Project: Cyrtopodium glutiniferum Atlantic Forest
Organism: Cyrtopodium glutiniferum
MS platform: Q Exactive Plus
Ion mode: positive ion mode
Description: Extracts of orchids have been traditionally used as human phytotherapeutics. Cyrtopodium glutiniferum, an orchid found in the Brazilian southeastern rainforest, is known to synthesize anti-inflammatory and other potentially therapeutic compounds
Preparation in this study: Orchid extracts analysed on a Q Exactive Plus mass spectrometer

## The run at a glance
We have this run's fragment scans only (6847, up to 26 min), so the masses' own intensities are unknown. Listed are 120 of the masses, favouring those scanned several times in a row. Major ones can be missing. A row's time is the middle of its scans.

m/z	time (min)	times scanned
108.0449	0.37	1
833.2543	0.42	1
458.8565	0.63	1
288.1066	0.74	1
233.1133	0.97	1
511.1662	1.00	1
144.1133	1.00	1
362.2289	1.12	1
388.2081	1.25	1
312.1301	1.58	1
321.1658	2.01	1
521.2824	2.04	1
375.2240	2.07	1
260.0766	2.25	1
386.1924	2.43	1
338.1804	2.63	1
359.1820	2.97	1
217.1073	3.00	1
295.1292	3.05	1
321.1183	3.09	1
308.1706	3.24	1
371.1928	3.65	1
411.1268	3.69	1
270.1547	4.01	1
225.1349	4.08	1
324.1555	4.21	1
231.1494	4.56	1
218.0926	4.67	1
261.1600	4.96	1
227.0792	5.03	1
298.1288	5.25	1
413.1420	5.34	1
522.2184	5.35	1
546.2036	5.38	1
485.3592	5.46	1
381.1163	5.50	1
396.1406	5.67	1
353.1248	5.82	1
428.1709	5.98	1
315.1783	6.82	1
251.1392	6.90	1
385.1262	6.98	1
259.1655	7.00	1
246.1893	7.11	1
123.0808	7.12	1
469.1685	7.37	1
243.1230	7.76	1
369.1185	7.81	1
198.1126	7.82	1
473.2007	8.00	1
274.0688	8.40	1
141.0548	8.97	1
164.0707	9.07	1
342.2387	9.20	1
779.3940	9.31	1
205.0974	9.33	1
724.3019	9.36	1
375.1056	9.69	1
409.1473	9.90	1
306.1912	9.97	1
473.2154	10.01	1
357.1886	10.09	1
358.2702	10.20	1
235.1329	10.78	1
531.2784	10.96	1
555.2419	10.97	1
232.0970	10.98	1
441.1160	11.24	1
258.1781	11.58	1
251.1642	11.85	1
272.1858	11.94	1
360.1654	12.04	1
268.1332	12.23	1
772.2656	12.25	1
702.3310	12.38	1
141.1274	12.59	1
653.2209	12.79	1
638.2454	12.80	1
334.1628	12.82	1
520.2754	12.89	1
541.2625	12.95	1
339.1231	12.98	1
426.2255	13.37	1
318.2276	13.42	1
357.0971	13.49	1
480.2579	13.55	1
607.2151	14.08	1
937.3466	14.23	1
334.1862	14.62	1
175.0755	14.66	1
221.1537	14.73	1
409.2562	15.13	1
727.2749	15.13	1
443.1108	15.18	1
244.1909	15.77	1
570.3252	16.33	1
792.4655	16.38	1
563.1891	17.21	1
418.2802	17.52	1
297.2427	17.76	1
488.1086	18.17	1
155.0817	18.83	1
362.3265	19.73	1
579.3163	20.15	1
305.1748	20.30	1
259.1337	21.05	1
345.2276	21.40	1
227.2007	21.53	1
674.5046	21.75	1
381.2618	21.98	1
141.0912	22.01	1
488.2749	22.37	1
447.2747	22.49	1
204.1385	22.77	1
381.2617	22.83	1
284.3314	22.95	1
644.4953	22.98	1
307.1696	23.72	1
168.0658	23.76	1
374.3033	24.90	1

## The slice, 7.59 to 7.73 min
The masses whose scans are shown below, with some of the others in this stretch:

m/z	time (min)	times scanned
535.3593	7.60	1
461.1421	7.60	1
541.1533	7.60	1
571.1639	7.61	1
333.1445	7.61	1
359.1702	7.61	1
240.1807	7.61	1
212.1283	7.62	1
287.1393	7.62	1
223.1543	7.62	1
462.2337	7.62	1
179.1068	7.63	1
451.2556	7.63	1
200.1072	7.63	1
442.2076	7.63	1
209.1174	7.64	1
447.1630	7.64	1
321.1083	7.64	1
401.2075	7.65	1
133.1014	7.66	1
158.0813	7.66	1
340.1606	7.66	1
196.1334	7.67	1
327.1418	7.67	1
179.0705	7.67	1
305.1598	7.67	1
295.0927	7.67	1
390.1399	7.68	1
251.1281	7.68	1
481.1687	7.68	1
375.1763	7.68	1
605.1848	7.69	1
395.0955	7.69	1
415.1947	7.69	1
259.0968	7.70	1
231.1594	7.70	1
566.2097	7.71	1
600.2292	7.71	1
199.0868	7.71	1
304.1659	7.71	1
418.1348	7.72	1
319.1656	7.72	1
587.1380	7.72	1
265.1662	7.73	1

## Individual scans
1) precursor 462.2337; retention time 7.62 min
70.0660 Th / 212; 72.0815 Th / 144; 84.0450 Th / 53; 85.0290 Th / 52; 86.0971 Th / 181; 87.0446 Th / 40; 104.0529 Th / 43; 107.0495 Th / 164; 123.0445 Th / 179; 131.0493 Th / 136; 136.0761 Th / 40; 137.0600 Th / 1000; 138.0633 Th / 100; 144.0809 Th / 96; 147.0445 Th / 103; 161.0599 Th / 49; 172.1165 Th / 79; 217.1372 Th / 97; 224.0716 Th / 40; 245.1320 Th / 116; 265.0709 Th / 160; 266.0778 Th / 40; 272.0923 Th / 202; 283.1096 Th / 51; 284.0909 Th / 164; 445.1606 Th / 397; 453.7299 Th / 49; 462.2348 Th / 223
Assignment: Low-mass fragments fit 131.0493 C9H7O+, 123.0445 C7H7O2+, 107.0495 C7H7O+, 86.0971 C5H12N+, 85.0290 C4H5O2+, 84.0450 C4H6NO+, 72.0815 C4H10N+. Commonly read as 86.0971 (leucine or isoleucine immonium), though other structures fit. Formula: undetermined. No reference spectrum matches.

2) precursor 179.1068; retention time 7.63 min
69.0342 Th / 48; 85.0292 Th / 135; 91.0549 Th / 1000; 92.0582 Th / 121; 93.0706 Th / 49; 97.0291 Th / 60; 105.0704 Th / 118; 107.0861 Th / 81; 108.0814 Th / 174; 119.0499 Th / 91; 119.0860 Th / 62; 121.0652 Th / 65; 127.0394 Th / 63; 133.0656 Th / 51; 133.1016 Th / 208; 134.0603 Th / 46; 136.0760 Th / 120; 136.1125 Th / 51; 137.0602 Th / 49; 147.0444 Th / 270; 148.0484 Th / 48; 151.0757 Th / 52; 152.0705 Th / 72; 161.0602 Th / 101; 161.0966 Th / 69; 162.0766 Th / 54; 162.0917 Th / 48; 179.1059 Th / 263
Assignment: Composition C11H15O2+; not identified further.
Fragment ions: 179.1059: C11H15O2+ (precursor); 161.0966: C11H13O+; 151.0757: C9H11O2+; 137.0602: C8H9O2+; 133.1016: C10H13+; 133.0656: C9H9O+; 121.0652: C8H9O+; 119.0860: C9H11+; 119.0499: C8H7O+; 107.0861: C8H11+; 105.0704: C8H9+; 97.0291: C5H5O2+; 93.0706: C7H9+; 91.0549: C7H7+; 85.0292: C4H5O2+; 69.0342: C4H5O+

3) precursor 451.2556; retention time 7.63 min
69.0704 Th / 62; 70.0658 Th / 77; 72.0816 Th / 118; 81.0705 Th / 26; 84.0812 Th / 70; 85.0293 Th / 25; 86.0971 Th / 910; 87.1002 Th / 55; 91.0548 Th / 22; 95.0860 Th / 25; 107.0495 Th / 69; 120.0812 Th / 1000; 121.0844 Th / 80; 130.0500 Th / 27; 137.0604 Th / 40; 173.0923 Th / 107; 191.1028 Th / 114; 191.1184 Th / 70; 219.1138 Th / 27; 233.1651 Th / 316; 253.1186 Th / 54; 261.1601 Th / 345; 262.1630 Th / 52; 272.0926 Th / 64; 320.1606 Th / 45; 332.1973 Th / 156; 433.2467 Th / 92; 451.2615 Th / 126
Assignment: Likely formula C22H34N4O6 ([M+H]+, ion C22H35N4O6+).
Fragment ions: 451.2615: C22H35N4O6+ (precursor); 433.2467: C22H33N4O5+; 332.1973: C18H26N3O3+; 261.1601: C15H21N2O2+; 253.1186: C12H17N2O4+; 233.1651: C14H21N2O+; 191.1184: C11H15N2O+; 191.1028: C7H15N2O4+; 173.0923: C7H13N2O3+; 137.0604: C8H9O2+; 120.0812: C8H10N+; 107.0495: C7H7O+; 86.0971: C5H12N+; 84.0812: C5H10N+; 72.0816: C4H10N+; 70.0658: C4H8N+; 69.0704: C5H9+
Ranked candidates for C22H34N4O6 [M+H]+: CCC(C)C(N)C(=O)NC(Cc1ccccc1)C(=O)NC(C)C(=O)NC(C(=O)O)C(C)O (in silico) (0.14); something else (0.86)

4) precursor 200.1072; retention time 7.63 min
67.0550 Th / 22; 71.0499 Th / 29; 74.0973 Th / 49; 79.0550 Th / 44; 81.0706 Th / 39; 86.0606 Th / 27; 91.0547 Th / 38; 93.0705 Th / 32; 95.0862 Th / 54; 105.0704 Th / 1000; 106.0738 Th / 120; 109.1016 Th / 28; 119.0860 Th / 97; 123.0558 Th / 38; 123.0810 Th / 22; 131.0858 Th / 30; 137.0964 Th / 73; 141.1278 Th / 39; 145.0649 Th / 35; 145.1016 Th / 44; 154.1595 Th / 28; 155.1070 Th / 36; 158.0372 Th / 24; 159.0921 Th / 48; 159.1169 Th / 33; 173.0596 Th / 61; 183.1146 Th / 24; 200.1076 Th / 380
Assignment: Composition C13H14NO+; not identified further.
Fragment ions: 200.1076: C13H14NO+ (precursor); 145.1016: C11H13+; 119.0860: C9H11+; 105.0704: C8H9+; 95.0862: C7H11+; 79.0550: C6H7+

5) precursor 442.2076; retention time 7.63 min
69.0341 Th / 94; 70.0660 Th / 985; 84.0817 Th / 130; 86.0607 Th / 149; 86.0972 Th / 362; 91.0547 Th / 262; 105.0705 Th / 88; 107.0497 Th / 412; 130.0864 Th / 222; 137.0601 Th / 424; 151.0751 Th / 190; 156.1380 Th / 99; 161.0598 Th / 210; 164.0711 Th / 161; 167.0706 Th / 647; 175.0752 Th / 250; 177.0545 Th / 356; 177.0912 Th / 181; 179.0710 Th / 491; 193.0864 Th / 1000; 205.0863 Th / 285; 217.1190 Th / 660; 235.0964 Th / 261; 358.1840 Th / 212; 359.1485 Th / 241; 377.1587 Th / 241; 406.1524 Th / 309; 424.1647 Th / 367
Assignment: Composition C21H32NO9+; not identified further.
Fragment ions: 205.0863: C12H13O3+; 193.0864: C11H13O3+; 179.0710: C10H11O3+; 177.0912: C11H13O2+; 177.0545: C10H9O3+; 175.0752: C11H11O2+; 167.0706: C9H11O3+; 164.0711: C9H10NO2+; 161.0598: C10H9O2+; 156.1380: C9H18NO+; 151.0751: C9H11O2+; 137.0601: C8H9O2+; 107.0497: C7H7O+; 105.0705: C8H9+; 91.0547: C7H7+; 69.0341: C4H5O+

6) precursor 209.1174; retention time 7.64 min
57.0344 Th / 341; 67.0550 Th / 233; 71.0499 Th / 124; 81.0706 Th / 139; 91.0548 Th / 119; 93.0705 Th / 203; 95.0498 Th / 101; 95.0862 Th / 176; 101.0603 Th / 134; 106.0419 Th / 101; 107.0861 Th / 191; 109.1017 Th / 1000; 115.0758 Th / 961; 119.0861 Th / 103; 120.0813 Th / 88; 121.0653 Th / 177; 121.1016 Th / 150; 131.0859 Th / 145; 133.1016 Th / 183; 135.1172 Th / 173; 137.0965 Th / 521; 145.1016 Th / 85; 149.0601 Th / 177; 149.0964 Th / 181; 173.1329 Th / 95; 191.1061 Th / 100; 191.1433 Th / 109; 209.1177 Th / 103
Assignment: Composition C12H17O3+; not identified further.
Fragment ions: 209.1177: C12H17O3+ (precursor); 149.0964: C10H13O+; 149.0601: C9H9O2+; 145.1016: C11H13+; 137.0965: C9H13O+; 135.1172: C10H15+; 133.1016: C10H13+; 131.0859: C10H11+; 121.1016: C9H13+; 121.0653: C8H9O+; 119.0861: C9H11+; 115.0758: C6H11O2+; 109.1017: C8H13+; 107.0861: C8H11+; 106.0419: C7H6O+•; 101.0603: C5H9O2+; 95.0862: C7H11+; 95.0498: C6H7O+; 93.0705: C7H9+; 91.0548: C7H7+; 81.0706: C6H9+; 71.0499: C4H7O+; 67.0550: C5H7+; 57.0344: C3H5O+

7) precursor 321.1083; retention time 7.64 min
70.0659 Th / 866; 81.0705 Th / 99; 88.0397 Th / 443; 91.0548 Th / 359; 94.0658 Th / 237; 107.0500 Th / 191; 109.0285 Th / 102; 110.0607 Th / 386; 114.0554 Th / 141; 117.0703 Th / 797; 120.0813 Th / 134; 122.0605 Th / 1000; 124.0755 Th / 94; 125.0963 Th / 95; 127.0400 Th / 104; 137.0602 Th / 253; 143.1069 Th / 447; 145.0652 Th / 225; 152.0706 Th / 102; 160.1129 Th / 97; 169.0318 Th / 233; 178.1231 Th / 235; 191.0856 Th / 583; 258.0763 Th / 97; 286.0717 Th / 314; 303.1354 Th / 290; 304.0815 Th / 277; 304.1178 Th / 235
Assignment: Best ion formula, uncertain: C15H17N2O6+. This spectrum alone may not be enough to confirm it.
Fragment ions: 286.0717: C15H12NO5+; 258.0763: C14H12NO4+; 160.1129: C11H14N+; 152.0706: C8H10NO2+; 145.0652: C10H9O+; 137.0602: C8H9O2+; 127.0400: C6H7O3+; 125.0963: C8H13O+; 124.0755: C7H10NO+; 122.0605: C7H8NO+; 120.0813: C8H10N+; 117.0703: C9H9+; 114.0554: C5H8NO2+; 110.0607: C6H8NO+; 109.0285: C6H5O2+; 107.0500: C7H7O+; 94.0658: C6H8N+; 91.0548: C7H7+; 88.0397: C3H6NO2+; 81.0705: C6H9+; 70.0659: C4H8N+
Ranked candidates for C15H16N2O6 [M+H]+: O=C(O)CC(NC(Cc1c[nH]c2ccccc12)C(=O)O)C(=O)O (0.08); O=C(O)CC(O)C(=O)NC(Cc1c[nH]c2ccccc12)C(=O)O (in silico) (0.04); something else (0.88)

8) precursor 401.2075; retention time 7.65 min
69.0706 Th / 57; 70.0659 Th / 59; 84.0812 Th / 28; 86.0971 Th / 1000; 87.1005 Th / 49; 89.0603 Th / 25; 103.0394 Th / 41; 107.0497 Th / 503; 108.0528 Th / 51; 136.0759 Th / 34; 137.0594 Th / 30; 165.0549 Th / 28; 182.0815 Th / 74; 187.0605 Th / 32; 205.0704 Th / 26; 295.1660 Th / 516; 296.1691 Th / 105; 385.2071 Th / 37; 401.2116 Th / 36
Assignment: Likely formula C22H28N2O5 ([M+H]+, ion C22H29N2O5+).
Fragment ions: 401.2116: C22H29N2O5+ (precursor); 295.1660: C15H23N2O4+; 182.0815: C9H12NO3+; 107.0497: C7H7O+; 103.0394: C4H7O3+; 86.0971: C5H12N+; 70.0659: C4H8N+; 69.0706: C5H9+

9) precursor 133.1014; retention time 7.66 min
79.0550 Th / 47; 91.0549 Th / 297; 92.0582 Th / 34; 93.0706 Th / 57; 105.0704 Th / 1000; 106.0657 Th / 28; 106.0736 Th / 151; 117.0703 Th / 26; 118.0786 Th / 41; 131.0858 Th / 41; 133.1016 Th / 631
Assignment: Composition C10H13+; not identified further.
Fragment ions: 133.1016: C10H13+ (precursor); 105.0704: C8H9+; 93.0706: C7H9+; 91.0549: C7H7+; 79.0550: C6H7+

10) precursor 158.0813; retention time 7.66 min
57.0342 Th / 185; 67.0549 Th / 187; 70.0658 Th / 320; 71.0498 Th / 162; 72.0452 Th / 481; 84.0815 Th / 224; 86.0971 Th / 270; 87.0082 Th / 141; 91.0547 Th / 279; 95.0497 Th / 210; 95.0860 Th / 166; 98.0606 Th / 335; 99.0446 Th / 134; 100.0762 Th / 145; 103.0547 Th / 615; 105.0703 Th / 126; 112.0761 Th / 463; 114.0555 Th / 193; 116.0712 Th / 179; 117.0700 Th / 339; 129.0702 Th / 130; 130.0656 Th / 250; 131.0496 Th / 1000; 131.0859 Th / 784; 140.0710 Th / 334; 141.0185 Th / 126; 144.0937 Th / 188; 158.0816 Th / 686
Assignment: Likely formula C7H11NO3 ([M+H]+, ion C7H12NO3+).
Fragment ions: 158.0816: C7H12NO3+ (precursor); 140.0710: C7H10NO2+; 116.0712: C5H10NO2+; 114.0555: C5H8NO2+; 112.0761: C6H10NO+; 100.0762: C5H10NO+; 99.0446: C5H7O2+; 98.0606: C5H8NO+; 95.0497: C6H7O+; 87.0082: C3H3O3+; 86.0971: C5H12N+; 84.0815: C5H10N+; 72.0452: C3H6NO+; 71.0498: C4H7O+; 70.0658: C4H8N+; 67.0549: C5H7+; 57.0342: C3H5O+

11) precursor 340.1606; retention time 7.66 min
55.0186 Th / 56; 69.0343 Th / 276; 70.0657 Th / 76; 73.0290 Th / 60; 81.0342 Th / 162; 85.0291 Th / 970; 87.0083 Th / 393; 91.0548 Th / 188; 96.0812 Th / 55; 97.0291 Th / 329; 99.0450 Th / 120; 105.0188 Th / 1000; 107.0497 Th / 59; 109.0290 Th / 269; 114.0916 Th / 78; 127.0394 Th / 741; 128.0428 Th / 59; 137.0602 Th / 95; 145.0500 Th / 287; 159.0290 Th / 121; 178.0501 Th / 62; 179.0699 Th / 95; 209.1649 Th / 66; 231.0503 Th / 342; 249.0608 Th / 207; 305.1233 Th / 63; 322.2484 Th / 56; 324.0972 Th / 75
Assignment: Likely formula C13H22O9 ([M+NH4]+, ion C13H26NO9+).
Fragment ions: 178.0501: C9H8NO3+; 159.0290: C6H7O5+; 145.0500: C6H9O4+; 137.0602: C8H9O2+; 127.0394: C6H7O3+; 109.0290: C6H5O2+; 107.0497: C7H7O+; 105.0188: C3H5O4+; 99.0450: C5H7O2+; 97.0291: C5H5O2+; 91.0548: C7H7+; 87.0083: C3H3O3+; 85.0291: C4H5O2+; 81.0342: C5H5O+; 73.0290: C3H5O2+; 69.0343: C4H5O+; 55.0186: C3H3O+
Ranked candidates for C13H22O9 [M+NH4]+: CCCCOC1OC(COC(=O)CC(=O)O)C(O)C(O)C1O (in silico) (0.11); CC(C)COC1OC(COC(=O)CC(=O)O)C(O)C(O)C1O (in silico) (0.03); something else (0.86)

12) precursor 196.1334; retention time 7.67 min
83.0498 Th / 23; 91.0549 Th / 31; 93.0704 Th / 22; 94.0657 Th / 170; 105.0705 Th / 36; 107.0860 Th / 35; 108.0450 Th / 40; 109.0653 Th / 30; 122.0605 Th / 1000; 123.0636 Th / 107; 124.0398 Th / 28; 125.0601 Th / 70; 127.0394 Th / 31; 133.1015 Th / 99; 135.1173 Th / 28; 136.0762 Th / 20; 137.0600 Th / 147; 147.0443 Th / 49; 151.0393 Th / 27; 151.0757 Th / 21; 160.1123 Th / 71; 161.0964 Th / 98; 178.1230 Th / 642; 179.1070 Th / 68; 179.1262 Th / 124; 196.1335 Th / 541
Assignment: Composition C11H18NO2+; not identified further.
Fragment ions: 196.1335: C11H18NO2+ (precursor); 179.1070: C11H15O2+; 178.1230: C11H16NO+; 161.0964: C11H13O+; 160.1123: C11H14N+; 137.0600: C8H9O2+; 133.1015: C10H13+; 125.0601: C7H9O2+; 122.0605: C7H8NO+; 108.0450: C6H6NO+; 94.0657: C6H8N+

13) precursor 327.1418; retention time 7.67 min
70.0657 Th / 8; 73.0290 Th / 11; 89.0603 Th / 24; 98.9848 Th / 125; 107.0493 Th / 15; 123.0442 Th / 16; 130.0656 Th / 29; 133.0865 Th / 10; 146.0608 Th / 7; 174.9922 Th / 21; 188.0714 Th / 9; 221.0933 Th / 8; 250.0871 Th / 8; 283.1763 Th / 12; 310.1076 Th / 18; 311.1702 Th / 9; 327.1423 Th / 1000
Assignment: Likely formula C14H24O7 ([M+Na]+, ion C14H24NaO7+). This ion alone may not settle the call.
Fragment ions: 327.1423: C14H24NaO7+ (precursor); 133.0865: C6H13O3+; 123.0442: C7H7O2+; 107.0493: C7H7O+; 89.0603: C4H9O2+; 73.0290: C3H5O2+

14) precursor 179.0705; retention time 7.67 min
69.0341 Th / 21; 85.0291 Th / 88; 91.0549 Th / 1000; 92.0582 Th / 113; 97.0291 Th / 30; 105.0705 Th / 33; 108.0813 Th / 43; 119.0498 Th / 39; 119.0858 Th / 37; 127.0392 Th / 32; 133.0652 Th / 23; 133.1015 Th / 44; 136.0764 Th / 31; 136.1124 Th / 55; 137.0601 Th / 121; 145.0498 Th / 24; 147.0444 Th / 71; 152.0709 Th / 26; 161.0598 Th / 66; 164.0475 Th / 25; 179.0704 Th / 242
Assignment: Composition C10H11O3+; not identified further.
Fragment ions: 179.0704: C10H11O3+ (precursor); 161.0598: C10H9O2+; 147.0444: C9H7O2+; 137.0601: C8H9O2+; 91.0549: C7H7+; 85.0291: C4H5O2+

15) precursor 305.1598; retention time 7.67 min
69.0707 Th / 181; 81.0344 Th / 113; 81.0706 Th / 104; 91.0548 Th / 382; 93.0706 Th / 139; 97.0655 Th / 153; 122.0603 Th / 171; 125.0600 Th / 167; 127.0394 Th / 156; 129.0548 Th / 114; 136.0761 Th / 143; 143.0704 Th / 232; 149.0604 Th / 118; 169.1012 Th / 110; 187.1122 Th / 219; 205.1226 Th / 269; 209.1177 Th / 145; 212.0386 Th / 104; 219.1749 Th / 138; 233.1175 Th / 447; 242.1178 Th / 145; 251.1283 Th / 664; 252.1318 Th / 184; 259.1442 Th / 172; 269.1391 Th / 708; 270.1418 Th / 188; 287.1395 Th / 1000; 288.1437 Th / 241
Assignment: Comes out with scan 13, and together they fit one molecule, C14H24O7, as [M+Na]+ there and [M+H]+ here. That would make the ion C14H25O7+.
Fragment ions: 269.1391: C14H21O5+; 251.1283: C14H19O4+; 233.1175: C14H17O3+; 209.1177: C12H17O3+; 205.1226: C13H17O2+; 187.1122: C13H15O+; 169.1012: C13H13+; 149.0604: C9H9O2+; 143.0704: C7H11O3+; 129.0548: C6H9O3+; 127.0394: C6H7O3+; 125.0600: C7H9O2+; 97.0655: C6H9O+; 93.0706: C7H9+; 91.0548: C7H7+; 81.0706: C6H9+; 81.0344: C5H5O+; 69.0707: C5H9+

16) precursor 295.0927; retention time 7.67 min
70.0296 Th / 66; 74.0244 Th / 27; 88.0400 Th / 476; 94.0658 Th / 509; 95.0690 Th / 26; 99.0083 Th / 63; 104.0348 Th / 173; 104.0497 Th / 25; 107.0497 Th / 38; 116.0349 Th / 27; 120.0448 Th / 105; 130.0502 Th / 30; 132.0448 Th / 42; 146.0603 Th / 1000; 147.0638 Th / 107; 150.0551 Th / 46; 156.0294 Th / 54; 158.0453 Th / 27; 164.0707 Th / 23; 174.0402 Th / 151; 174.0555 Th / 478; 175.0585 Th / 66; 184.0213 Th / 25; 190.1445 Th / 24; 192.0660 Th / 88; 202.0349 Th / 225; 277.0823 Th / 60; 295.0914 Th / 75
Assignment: Level 3: related to the [M+H]+ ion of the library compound, CC(=O)NC(CC(=O)c1ccccc1N)C(=O)O, with +CO2 (+43.9898 Da). Ion C13H15N2O6+, neutral C13H14N2O6. Likely change: a carboxyl group added. Treat the relationship as a lead only.
Fragment ions: 295.0914: C13H15N2O6+ (precursor); 277.0823: C13H13N2O5+; 202.0349: C7H8NO6+; 192.0660: C10H10NO3+; 174.0555: C10H8NO2+; 174.0402: C6H8NO5+; 164.0707: C9H10NO2+; 158.0453: C6H8NO4+; 150.0551: C8H8NO2+; 146.0603: C9H8NO+; 132.0448: C8H6NO+; 130.0502: C5H8NO3+; 120.0448: C7H6NO+; 116.0349: C4H6NO3+; 104.0497: C7H6N+; 104.0348: C3H6NO3+; 99.0083: C4H3O3+; 94.0658: C6H8N+; 88.0400: C3H6NO2+; 74.0244: C2H4NO2+; 70.0296: C3H4NO+

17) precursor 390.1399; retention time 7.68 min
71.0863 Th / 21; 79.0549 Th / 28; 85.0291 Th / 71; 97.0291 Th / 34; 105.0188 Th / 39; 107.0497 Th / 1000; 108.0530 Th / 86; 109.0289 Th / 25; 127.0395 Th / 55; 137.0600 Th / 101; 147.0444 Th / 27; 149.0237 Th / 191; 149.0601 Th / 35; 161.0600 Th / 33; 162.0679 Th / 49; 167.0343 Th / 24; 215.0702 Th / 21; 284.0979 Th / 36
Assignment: Likely formula C16H20O10 ([M+NH4]+, ion C16H24NO10+).
Fragment ions: 149.0237: C8H5O3+; 137.0600: C8H9O2+; 127.0395: C6H7O3+; 107.0497: C7H7O+; 85.0291: C4H5O2+
Ranked candidates for C16H20O10 [M+NH4]+: O=C(O)CC(=O)OCC1OC(Oc2ccccc2CO)C(O)C(O)C1O (in silico) (0.14); something else (0.86)

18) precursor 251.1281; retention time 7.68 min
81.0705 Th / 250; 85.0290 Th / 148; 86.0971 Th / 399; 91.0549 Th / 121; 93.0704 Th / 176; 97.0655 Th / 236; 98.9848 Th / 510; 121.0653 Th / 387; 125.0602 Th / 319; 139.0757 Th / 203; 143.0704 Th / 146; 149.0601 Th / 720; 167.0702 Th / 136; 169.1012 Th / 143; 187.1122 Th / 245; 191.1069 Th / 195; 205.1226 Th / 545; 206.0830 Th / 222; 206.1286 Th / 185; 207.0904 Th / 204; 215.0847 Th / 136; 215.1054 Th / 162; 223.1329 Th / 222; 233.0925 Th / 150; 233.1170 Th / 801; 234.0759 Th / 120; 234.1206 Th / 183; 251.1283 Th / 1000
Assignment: Losses from the precursor: CO to 223.1329, CH2O2 to 205.1226, C2H4O2 to 191.1069, CH2O2 + H2O to 187.1122. Low-mass fragments fit 143.0704 C7H11O3+, 125.0602 C7H9O2+, 121.0653 C8H9O+, 97.0655 C6H9O+, 93.0704 C7H9+, 91.0549 C7H7+, 86.0971 C5H12N+, 85.0290 C4H5O2+, 81.0705 C6H9+. Commonly read as 91.0549 (benzyl or tropylium), 86.0971 (leucine or isoleucine immonium), though other structures fit. Formula: undetermined. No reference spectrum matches.

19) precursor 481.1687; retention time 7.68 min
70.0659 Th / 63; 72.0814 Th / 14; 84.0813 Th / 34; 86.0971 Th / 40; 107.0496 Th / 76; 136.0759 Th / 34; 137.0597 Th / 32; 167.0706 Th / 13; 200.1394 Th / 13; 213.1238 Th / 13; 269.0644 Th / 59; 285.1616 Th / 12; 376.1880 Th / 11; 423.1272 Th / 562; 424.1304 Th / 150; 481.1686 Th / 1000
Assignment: Low-mass fragments fit 136.0759 C8H10NO+, 107.0496 C7H7O+, 86.0971 C5H12N+, 84.0813 C5H10N+, 70.0659 C4H8N+. Formula: undetermined. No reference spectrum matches.

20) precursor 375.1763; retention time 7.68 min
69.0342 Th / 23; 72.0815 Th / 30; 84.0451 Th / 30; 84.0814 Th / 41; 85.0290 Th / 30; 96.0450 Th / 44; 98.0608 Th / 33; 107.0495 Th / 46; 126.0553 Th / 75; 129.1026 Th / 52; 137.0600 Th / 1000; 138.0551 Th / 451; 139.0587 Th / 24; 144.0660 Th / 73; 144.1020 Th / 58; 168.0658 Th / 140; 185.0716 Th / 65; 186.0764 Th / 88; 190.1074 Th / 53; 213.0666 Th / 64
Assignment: Candidate ion formulas, none certain: C16H27N2O8+ 0.57. Top candidate: [M+H]+ of C16H26N2O8. Under C16H27N2O8+: fragment formulas: 190.1074 C8H16NO4+, 186.0764 C8H12NO4+, 185.0716 C11H9N2O+, 168.0658 C8H10NO3+, 144.1020 C7H14NO2+, 144.0660 C6H10NO3+, 138.0551 C7H8NO2+, 137.0600 C8H9O2+, 129.1026 C6H13N2O+, 126.0553 C6H8NO2+, 107.0495 C7H7O+, 96.0450 C5H6NO+, 84.0814 C5H10N+. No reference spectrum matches.

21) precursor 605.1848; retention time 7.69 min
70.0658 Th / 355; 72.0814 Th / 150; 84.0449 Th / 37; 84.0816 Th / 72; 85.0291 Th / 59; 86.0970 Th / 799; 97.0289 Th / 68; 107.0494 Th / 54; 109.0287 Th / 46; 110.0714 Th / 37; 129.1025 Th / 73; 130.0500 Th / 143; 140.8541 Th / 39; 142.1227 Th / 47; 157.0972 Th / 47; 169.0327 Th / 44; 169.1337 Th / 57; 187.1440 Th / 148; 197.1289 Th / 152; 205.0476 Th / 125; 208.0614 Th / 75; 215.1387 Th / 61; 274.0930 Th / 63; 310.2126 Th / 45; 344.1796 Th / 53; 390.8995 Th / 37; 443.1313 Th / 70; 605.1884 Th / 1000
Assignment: Low-mass fragments fit 130.0500 C5H8NO3+, 129.1025 C6H13N2O+, 109.0287 C6H5O2+, 107.0494 C7H7O+, 97.0289 C5H5O2+, 86.0970 C5H12N+, 85.0291 C4H5O2+, 84.0816 C5H10N+, 72.0814 C4H10N+, 70.0658 C4H8N+. Commonly read as 86.0970 (leucine or isoleucine immonium), 70.0658 (proline immonium), though other structures fit. Formula: undetermined. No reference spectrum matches.

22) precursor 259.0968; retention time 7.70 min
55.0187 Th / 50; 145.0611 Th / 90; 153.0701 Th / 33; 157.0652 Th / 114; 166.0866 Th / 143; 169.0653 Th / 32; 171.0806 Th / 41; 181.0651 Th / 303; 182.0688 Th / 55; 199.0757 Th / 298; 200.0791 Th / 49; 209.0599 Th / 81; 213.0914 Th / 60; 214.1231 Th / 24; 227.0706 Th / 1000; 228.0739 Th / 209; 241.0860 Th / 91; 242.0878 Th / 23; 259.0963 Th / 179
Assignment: Likely formula C15H14O4 ([M+H]+, ion C15H15O4+).
Fragment ions: 259.0963: C15H15O4+ (precursor); 241.0860: C15H13O3+; 227.0706: C14H11O3+; 213.0914: C14H13O2+; 209.0599: C14H9O2+; 199.0757: C13H11O2+; 181.0651: C13H9O+; 171.0806: C12H11O+; 157.0652: C11H9O+; 55.0187: C3H3O+

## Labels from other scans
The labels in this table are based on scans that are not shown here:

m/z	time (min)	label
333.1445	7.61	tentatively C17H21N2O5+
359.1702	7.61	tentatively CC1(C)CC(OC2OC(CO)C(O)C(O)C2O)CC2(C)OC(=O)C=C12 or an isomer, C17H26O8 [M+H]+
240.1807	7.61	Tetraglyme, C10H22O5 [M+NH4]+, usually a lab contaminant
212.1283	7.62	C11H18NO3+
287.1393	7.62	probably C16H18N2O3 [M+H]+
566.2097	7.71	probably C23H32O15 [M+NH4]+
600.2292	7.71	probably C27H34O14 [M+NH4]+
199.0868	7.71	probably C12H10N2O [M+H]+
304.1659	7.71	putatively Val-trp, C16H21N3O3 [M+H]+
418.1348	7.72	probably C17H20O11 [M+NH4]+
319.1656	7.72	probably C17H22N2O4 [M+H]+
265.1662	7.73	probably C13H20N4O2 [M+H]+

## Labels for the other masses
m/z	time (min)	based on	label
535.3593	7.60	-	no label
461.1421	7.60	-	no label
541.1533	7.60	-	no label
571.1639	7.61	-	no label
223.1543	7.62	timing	probably [M+H]+ of the molecule that gives 240.1807 (Tetraglyme), usually a lab contaminant
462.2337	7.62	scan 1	no label
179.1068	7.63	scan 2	C11H15O2+
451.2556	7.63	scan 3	probably C22H34N4O6 [M+H]+
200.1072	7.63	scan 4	C13H14NO+
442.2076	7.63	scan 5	C21H32NO9+
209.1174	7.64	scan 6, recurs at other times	C12H17O3+ (perhaps background, or a peak's tail)
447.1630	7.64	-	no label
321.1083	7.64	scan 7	tentatively C15H17N2O6+
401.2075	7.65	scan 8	probably C22H28N2O5 [M+H]+
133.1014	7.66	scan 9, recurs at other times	C10H13+ (perhaps background, or a peak's tail)
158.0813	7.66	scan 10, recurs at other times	probably C7H11NO3 [M+H]+ (perhaps background, or a peak's tail)
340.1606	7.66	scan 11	probably C13H22O9 [M+NH4]+
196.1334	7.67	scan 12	C11H18NO2+
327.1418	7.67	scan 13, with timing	probably [M+Na]+ of the molecule that gives 305.1598 (C14H24O7)
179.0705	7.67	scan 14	C10H11O3+
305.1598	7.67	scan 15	probably C14H24O7 [M+H]+
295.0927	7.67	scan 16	probably C13H14N2O6 [M+H]+
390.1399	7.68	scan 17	probably C16H20O10 [M+NH4]+
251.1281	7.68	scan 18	no label
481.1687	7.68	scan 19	no label
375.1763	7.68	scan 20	no label
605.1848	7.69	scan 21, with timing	probably [M+Na]+ of the molecule that gives 600.2292 (C27H34O14)
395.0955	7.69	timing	probably [M+Na]+ of the molecule that gives 390.1399 (C16H20O10)
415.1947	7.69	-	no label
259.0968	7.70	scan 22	probably C15H14O4 [M+H]+
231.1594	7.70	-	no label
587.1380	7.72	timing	probably [M+K]+ of the molecule that gives 566.2097 (C23H32O15)

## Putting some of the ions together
- At 7.61 min, 2 masses probably come from one molecule, Tetraglyme (C10H22O5), usually a lab contaminant: 240.1807 [M+NH4]+ and 223.1543 [M+H]+.
- At 7.67 min, 2 masses probably come from one molecule, C14H24O7: 305.1598 [M+H]+ and 327.1418 [M+Na]+.
- At 7.68 min, 2 masses probably come from one molecule, C16H20O10: 390.1399 [M+NH4]+ and 395.0955 [M+Na]+.
- At 7.71 min, 2 masses probably come from one molecule, C23H32O15: 566.2097 [M+NH4]+ and 587.1380 [M+K]+.
- At 7.71 min, 2 masses probably come from one molecule, C27H34O14: 600.2292 [M+NH4]+ and 605.1848 [M+Na]+.